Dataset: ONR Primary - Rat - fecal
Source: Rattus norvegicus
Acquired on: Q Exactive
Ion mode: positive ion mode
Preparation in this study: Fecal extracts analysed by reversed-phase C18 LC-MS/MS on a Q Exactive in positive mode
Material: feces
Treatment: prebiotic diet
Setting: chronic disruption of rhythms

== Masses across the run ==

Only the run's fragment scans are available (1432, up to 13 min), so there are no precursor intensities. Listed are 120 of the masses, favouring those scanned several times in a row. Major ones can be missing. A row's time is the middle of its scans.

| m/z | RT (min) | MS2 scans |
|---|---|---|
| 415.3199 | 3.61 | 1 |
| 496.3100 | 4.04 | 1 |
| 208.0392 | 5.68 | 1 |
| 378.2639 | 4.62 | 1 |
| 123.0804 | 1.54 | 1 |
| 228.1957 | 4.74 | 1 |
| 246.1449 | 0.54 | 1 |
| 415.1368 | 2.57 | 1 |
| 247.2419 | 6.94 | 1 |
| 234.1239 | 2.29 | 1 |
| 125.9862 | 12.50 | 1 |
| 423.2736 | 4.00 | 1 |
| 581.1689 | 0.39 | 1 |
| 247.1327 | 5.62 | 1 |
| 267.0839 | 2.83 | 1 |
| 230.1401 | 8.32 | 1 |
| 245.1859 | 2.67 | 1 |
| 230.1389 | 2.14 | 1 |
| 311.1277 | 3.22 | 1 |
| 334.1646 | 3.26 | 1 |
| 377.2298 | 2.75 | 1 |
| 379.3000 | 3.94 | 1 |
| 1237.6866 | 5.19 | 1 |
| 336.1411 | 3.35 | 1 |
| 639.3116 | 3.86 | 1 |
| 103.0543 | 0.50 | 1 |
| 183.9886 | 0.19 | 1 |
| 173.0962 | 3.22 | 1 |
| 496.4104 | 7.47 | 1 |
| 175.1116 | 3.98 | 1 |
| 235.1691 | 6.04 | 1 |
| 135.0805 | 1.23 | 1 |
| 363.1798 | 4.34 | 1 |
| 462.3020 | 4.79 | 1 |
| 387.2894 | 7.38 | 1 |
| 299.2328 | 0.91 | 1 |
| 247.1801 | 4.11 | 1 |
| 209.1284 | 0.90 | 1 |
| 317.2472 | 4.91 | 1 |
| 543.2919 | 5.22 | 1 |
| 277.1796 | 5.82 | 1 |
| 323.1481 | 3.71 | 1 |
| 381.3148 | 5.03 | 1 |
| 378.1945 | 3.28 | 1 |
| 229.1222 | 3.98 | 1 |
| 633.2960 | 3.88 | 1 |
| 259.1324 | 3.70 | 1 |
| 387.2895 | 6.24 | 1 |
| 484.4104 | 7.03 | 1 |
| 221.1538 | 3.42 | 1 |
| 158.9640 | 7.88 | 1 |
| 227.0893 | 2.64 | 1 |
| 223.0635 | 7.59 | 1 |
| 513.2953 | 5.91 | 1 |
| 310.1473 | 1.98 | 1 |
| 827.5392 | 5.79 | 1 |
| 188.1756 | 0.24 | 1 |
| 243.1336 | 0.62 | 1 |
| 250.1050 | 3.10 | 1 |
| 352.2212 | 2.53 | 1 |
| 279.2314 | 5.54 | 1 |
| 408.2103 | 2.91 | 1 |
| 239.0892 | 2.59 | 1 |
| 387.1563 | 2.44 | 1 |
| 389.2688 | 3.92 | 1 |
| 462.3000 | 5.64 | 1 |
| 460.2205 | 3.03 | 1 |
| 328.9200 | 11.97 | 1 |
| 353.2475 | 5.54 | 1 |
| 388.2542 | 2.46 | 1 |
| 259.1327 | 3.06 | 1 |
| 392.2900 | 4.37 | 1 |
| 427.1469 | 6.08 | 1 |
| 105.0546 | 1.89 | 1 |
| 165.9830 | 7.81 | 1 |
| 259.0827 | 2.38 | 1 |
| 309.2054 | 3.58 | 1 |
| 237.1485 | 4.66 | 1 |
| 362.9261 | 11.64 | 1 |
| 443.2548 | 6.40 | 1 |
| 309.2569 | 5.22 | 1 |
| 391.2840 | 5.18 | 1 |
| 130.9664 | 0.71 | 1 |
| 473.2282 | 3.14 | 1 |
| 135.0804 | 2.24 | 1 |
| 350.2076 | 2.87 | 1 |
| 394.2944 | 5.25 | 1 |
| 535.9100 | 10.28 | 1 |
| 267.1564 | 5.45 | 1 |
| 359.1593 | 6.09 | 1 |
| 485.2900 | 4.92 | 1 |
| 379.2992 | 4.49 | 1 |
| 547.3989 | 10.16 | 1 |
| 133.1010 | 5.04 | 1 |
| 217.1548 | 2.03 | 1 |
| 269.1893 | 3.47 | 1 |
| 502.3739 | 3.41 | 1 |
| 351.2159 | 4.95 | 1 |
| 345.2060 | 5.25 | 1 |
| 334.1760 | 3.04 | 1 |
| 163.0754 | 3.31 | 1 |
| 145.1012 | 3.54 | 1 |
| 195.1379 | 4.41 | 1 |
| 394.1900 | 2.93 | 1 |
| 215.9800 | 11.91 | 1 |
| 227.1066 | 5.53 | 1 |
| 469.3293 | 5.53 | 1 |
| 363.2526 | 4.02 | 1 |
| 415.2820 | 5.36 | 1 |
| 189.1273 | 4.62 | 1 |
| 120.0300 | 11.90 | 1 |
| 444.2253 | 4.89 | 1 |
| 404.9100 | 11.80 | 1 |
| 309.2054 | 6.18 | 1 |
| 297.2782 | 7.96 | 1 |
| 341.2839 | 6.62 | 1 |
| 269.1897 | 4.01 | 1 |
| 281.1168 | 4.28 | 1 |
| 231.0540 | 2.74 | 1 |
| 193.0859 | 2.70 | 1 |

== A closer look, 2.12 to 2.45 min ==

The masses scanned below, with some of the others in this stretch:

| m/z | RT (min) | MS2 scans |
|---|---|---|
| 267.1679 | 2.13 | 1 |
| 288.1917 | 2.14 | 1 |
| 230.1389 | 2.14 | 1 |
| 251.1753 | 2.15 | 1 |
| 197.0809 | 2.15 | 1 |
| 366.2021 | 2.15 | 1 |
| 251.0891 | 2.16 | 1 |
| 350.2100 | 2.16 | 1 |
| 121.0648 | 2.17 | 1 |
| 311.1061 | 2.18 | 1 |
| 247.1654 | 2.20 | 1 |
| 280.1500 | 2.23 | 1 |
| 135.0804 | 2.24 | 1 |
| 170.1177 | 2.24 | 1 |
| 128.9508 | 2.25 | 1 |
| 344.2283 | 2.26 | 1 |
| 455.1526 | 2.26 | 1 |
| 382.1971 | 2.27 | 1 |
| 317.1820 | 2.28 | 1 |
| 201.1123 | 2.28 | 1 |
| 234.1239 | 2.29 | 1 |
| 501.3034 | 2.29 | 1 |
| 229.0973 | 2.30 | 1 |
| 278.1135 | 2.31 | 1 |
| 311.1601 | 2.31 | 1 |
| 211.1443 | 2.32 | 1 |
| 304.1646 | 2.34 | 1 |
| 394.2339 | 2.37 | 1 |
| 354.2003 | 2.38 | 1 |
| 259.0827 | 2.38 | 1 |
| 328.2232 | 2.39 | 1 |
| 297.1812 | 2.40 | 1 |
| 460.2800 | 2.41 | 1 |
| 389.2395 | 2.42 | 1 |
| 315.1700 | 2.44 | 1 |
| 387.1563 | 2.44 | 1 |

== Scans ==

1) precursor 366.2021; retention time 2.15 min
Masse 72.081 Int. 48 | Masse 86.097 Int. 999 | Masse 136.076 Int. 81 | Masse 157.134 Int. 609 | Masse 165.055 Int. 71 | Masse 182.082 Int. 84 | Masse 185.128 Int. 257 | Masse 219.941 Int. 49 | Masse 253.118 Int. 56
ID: C18H28N3O5+; most likely C18H27N3O5 as [M+H]+. No structure assigned. (p = 0.98). Likely class: Polypeptides.
Peak assignments: m/z 72.081 C4H10N+ | m/z 86.097 C5H12N+ | m/z 136.076 C8H10NO+ | m/z 157.134 C8H17N2O+ | m/z 165.055 C9H9O3+ | m/z 182.082 C9H12NO3+ | m/z 185.128 C9H17N2O2+ | m/z 253.118 C12H17N2O4+
Candidates for C18H27N3O5 [M+H]+, with the chance of each: Ile-Ala-Tyr, CCC(C)C(N)C(=O)NC(C)C(=O)NC(Cc1ccc(O)cc1)C(=O)O 0.17 | Ala-Ile-Tyr, CCC(C)C(NC(=O)C(C)N)C(=O)NC(Cc1ccc(O)cc1)C(=O)O 0.10 | Leu-Ala-Tyr, CC(C)CC(N)C(=O)NC(C)C(=O)NC(Cc1ccc(O)cc1)C(=O)O 0.06 | other 0.67

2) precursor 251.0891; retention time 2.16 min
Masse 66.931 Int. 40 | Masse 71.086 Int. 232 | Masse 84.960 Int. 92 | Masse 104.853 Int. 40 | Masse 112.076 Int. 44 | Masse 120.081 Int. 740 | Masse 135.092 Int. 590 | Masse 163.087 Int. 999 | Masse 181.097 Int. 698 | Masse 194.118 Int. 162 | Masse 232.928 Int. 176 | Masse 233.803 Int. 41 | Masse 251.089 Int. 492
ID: By mass alone: 135.092 C8H11N2+, 120.081 C8H10N+, 71.086 C5H11+. Possible markers: 120.081 (phenylalanine immonium). No confident formula. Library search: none.

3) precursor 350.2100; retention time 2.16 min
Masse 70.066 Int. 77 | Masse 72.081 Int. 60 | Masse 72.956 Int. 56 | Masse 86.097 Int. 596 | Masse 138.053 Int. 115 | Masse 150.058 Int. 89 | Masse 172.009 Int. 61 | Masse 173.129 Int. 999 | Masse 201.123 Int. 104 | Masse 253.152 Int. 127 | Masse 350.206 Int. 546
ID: By mass alone: 173.129 C8H17N2O2+, 86.097 C5H12N+, 72.081 C4H10N+, 70.066 C4H8N+. Possible markers: 86.097 (leucine or isoleucine immonium). Ranked ion formulas (unconfirmed): C15H32N3O4S+, score 0.09. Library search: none.

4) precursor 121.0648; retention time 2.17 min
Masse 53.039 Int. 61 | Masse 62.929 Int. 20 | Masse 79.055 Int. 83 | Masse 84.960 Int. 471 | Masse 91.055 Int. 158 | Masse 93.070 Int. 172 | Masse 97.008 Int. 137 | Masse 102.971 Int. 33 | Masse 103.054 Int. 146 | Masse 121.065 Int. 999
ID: Composition C8H9O+; not identified further. (p = 0.96).
Peak assignments: m/z 53.039 C4H5+ | m/z 79.055 C6H7+ | m/z 91.055 C7H7+ | m/z 93.070 C7H9+ | m/z 103.054 C8H7+ | m/z 121.065 C8H9O+ precursor

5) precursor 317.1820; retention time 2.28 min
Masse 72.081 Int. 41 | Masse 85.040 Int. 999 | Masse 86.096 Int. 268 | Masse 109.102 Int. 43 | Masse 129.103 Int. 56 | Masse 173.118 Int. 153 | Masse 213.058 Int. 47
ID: Ion formula probably C13H25N4O5+. The call may need more than this one scan. (p = 0.64).
Peak assignments: m/z 72.081 C4H10N+ | m/z 85.040 C3H5N2O+ | m/z 86.096 C5H12N+ | m/z 109.102 C8H13+ | m/z 129.103 C6H13N2O+ | m/z 173.118 C9H17O3+
Candidates for C13H24N4O5 [M+H]+, with the chance of each: Ala-Asn-Leu, CC(C)CC(NC(=O)C(CC(N)=O)NC(=O)C(C)N)C(=O)O 0.08 | Ala-Asn-Ile, CCC(C)C(NC(=O)C(CC(N)=O)NC(=O)C(C)N)C(=O)O 0.04 | other 0.88

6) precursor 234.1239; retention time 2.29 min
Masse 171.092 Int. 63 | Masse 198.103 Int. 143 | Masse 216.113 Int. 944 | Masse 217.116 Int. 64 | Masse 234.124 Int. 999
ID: Ion formula probably C12H16N3O2+. (p = 0.62).
Peak assignments: m/z 171.092 C11H11N2+ | m/z 198.103 C12H12N3+ | m/z 216.113 C12H14N3O+ | m/z 234.124 C12H16N3O2+ precursor

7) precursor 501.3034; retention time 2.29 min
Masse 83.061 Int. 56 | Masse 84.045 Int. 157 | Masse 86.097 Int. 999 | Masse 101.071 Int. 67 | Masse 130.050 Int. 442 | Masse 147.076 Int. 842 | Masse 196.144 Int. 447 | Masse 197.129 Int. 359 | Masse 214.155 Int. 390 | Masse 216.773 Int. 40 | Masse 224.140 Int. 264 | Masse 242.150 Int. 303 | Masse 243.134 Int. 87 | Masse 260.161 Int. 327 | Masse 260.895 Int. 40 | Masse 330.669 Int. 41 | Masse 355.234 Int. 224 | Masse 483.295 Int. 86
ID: C22H41N6O7+; most likely C22H40N6O7 as [M+H]+. No structure assigned. (p = 0.98). Likely class: Polypeptides.
Peak assignments: m/z 83.061 C4H7N2+ | m/z 84.045 C4H6NO+ | m/z 86.097 C5H12N+ | m/z 101.071 C4H9N2O+ | m/z 130.050 C5H8NO3+ | m/z 147.076 C5H11N2O3+ | m/z 196.144 C10H18N3O+ | m/z 197.129 C10H17N2O2+ | m/z 214.155 C10H20N3O2+ | m/z 224.140 C11H18N3O2+ | m/z 242.150 C11H20N3O3+ | m/z 243.134 C11H19N2O4+ | m/z 260.161 C11H22N3O4+ | m/z 355.234 C17H31N4O4+ | m/z 483.295 C22H39N6O6+
Candidates for C22H40N6O7 [M+H]+, with the chance of each: CC(C)CC(NC(=O)C(N)CCC(N)=O)C(=O)NC(CC(C)C)C(=O)NC(CCC(N)=O)C(=O)O (in silico) 0.11 | CCC(C)C(NC(=O)C(N)CCC(N)=O)C(=O)NC(CC(C)C)C(=O)NC(CCC(N)=O)C(=O)O (in silico) 0.04 | other 0.85

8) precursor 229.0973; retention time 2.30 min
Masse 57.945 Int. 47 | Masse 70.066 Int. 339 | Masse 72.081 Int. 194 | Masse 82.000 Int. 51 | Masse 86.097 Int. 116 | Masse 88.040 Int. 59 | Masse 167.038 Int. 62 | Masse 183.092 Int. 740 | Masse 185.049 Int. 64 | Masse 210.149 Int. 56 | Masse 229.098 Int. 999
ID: C13H13N2O2+; most likely C13H12N2O2 as [M+H]+. No structure assigned. (p = 0.90).
Peak assignments: m/z 70.066 C4H8N+ | m/z 88.040 C3H6NO2+ | m/z 183.092 C12H11N2+ | m/z 229.098 C13H13N2O2+ precursor
Candidates for C13H12N2O2 [M+H]+, with the chance of each: 1,4,5,10-tetrahydrophenazine-1-carboxylic acid, O=C(O)C1C=CCC2=C1Nc1ccccc1N2 0.21 | CC1=NC(C(=O)O)Cc2c1[nH]c1ccccc21 0.10 | other 0.69

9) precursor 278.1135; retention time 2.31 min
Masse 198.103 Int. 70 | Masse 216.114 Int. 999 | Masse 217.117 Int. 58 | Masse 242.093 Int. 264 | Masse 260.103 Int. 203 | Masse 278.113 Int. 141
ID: C13H16N3O4+; most likely C13H15N3O4 as [M+H]+. No structure assigned. (p = 0.72).
Peak assignments: m/z 198.103 C12H12N3+ | m/z 216.114 C12H14N3O+ | m/z 242.093 C13H12N3O2+ | m/z 260.103 C13H14N3O3+ | m/z 278.113 C13H16N3O4+ precursor

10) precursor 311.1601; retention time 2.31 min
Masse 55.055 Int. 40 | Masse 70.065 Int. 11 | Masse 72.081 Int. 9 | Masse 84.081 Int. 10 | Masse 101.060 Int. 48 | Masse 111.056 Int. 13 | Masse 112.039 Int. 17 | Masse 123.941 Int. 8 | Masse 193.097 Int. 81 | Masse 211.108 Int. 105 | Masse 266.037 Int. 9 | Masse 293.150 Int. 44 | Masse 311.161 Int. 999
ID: Ion formula probably C15H23N2O5+. (p = 0.68).
Peak assignments: m/z 55.055 C4H7+ | m/z 70.065 C4H8N+ | m/z 72.081 C4H10N+ | m/z 84.081 C5H10N+ | m/z 101.060 C5H9O2+ | m/z 111.056 C5H7N2O+ | m/z 112.039 C5H6NO2+ | m/z 193.097 C10H13N2O2+ | m/z 211.108 C10H15N2O3+ | m/z 293.150 C15H21N2O4+ | m/z 311.161 C15H23N2O5+ precursor
Candidates for C15H22N2O5 [M+H]+, with the chance of each: 5-[[3-(4-carboxybutoxy)-2-pyridinyl]amino]pentanoic acid, O=C(O)CCCCNc1ncccc1OCCCCC(=O)O 0.31 | O=C(O)CCCCN(CCCCC(=O)O)c1ncccc1O (in silico) 0.03 | other 0.66

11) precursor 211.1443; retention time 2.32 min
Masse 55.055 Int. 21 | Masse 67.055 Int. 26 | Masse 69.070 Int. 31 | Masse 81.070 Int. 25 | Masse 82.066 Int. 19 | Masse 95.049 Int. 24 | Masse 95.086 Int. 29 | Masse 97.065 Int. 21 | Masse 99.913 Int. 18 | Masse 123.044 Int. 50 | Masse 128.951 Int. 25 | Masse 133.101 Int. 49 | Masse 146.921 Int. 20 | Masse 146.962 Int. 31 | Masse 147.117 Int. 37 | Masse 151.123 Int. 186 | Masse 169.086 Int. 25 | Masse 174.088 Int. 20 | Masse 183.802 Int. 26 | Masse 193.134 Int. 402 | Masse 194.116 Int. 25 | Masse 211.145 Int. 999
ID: Composition C11H19N2O2+; not identified further. May be an in-source fragment. (p = 1.00).
Peak assignments: m/z 55.055 C4H7+ | m/z 67.055 C5H7+ | m/z 69.070 C5H9+ | m/z 81.070 C6H9+ | m/z 95.049 C6H7O+ | m/z 95.086 C7H11+ | m/z 97.065 C6H9O+ | m/z 123.044 C7H7O2+ | m/z 133.101 C10H13+ | m/z 151.123 C9H15N2+ | m/z 193.134 C11H17N2O+ | m/z 211.145 C11H19N2O2+ precursor

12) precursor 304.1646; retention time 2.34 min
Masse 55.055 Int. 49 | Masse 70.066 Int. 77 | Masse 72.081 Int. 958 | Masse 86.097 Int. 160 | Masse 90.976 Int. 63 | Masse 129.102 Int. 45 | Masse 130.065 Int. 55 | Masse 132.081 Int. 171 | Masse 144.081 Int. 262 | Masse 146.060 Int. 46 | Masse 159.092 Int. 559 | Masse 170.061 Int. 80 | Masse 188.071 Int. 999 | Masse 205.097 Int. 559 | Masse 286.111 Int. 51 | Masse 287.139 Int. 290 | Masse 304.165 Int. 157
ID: [M+H]+ of C16H21N3O3. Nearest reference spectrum Val-trp, CC(C)C(N)C(=O)NC(Cc1c[nH]c2ccccc12)C(=O)O; the fit is partial, so an isomer is as likely. (Organic acids and derivatives / Carboxylic acids and derivatives).
Peak assignments: m/z 55.055 C4H7+ | m/z 70.066 C4H8N+ | m/z 72.081 C4H10N+ | m/z 86.097 C5H12N+ | m/z 129.102 C6H13N2O+ | m/z 130.065 C9H8N+ | m/z 132.081 C9H10N+ | m/z 144.081 C10H10N+ | m/z 146.060 C9H8NO+ | m/z 159.092 C10H11N2+ | m/z 170.061 C11H8NO+ | m/z 188.071 C11H10NO2+ | m/z 205.097 C11H13N2O2+ | m/z 287.139 C16H19N2O3+ | m/z 304.165 C16H22N3O3+ precursor

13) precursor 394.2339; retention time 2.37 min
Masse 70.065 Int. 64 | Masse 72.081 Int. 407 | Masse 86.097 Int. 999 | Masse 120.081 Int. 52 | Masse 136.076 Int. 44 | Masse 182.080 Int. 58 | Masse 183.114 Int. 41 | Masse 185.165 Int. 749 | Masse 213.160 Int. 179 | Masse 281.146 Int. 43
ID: [M+H]+ of C20H31N3O5; a weak lead is Leu-Val-Tyr, CC(C)CC(N)C(=O)NC(C(=O)NC(Cc1ccc(O)cc1)C(=O)O)C(C)C or something close to it. (p = 0.52). Likely class: Polypeptides.
Peak assignments: m/z 70.065 C4H8N+ | m/z 72.081 C4H10N+ | m/z 86.097 C5H12N+ | m/z 120.081 C8H10N+ | m/z 136.076 C8H10NO+ | m/z 182.080 C9H12NO3+ | m/z 185.165 C10H21N2O+ | m/z 213.160 C11H21N2O2+
Candidates for C20H31N3O5 [M+H]+, with the chance of each: Leu-Val-Tyr, CC(C)CC(N)C(=O)NC(C(=O)NC(Cc1ccc(O)cc1)C(=O)O)C(C)C 0.41 | Ile-Val-Tyr, CCC(C)C(N)C(=O)NC(C(=O)NC(Cc1ccc(O)cc1)C(=O)O)C(C)C 0.12 | other 0.47

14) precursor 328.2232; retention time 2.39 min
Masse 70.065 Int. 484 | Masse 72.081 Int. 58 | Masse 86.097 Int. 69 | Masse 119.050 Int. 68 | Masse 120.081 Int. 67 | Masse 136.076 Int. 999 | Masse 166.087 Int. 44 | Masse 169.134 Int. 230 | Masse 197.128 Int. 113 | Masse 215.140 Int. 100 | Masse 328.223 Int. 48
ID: C16H30N3O4+; most likely C16H29N3O4 as [M+H]+. No structure assigned. (p = 0.97).
Peak assignments: m/z 70.065 C4H8N+ | m/z 72.081 C4H10N+ | m/z 86.097 C5H12N+ | m/z 119.050 C8H7O+ | m/z 120.081 C8H10N+ | m/z 136.076 C8H10NO+ | m/z 166.087 C9H12NO2+ | m/z 169.134 C9H17N2O+ | m/z 197.128 C10H17N2O2+ | m/z 215.140 C10H19N2O3+ | m/z 328.223 C16H30N3O4+ precursor
Candidates for C16H29N3O4 [M+H]+, with the chance of each: Pro-Val-Ile, CCC(C)C(NC(=O)C(NC(=O)C1CCCN1)C(C)C)C(=O)O 0.08 | Diprotin B, CC(C)CC(NC(=O)C1CCCN1C(=O)C(N)C(C)C)C(=O)O 0.05 | other 0.87

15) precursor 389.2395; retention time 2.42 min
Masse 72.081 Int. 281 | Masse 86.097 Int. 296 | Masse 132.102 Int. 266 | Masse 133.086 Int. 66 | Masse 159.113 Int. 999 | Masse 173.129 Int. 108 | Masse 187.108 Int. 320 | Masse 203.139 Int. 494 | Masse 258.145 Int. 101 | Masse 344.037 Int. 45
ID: C17H33N4O6+; most likely C17H32N4O6 as [M+H]+. No structure assigned. (p = 0.97).
Peak assignments: m/z 72.081 C4H10N+ | m/z 86.097 C5H12N+ | m/z 132.102 C6H14NO2+ | m/z 133.086 C6H13O3+ | m/z 159.113 C7H15N2O2+ | m/z 173.129 C8H17N2O2+ | m/z 187.108 C8H15N2O3+ | m/z 203.139 C9H19N2O3+ | m/z 258.145 C11H20N3O4+

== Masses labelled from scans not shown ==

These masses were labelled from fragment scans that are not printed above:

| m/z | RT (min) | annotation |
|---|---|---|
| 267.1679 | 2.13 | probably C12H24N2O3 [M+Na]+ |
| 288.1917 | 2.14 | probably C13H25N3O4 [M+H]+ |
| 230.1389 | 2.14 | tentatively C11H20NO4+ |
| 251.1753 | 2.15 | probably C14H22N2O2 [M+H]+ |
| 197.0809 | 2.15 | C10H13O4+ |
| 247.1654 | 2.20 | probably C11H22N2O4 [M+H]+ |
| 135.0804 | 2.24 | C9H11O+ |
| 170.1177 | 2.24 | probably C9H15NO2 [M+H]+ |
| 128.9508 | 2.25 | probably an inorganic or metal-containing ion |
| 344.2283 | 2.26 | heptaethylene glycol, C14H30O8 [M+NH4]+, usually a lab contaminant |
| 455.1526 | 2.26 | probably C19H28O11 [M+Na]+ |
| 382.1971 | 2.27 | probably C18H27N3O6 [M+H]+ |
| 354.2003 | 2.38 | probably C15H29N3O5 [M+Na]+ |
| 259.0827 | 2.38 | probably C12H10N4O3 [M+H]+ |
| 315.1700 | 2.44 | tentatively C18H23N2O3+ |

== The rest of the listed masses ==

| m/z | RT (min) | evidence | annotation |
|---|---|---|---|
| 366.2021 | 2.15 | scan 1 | probably C18H27N3O5 [M+H]+ |
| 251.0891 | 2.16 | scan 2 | no label |
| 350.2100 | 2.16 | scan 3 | no label |
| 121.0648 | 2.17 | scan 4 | C8H9O+ |
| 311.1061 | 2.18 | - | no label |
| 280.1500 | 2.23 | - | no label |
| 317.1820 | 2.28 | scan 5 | tentatively C13H25N4O5+ |
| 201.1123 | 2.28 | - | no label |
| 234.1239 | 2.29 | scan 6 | tentatively C12H16N3O2+ |
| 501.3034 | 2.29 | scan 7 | probably C22H40N6O7 [M+H]+ |
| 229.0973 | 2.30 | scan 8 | probably C13H12N2O2 [M+H]+ |
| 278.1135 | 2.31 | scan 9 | probably C13H15N3O4 [M+H]+ |
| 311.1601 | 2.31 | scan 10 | tentatively C15H23N2O5+ |
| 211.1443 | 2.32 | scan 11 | C11H19N2O2+ |
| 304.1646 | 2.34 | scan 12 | tentatively Val-trp or an isomer, C16H21N3O3 [M+H]+ |
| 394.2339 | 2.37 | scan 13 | tentatively Leu-Val-Tyr or an isomer, C20H31N3O5 [M+H]+ |
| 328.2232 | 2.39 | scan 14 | probably C16H29N3O4 [M+H]+ |
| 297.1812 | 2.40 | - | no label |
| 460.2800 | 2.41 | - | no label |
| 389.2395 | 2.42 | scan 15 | probably C17H32N4O6 [M+H]+ |
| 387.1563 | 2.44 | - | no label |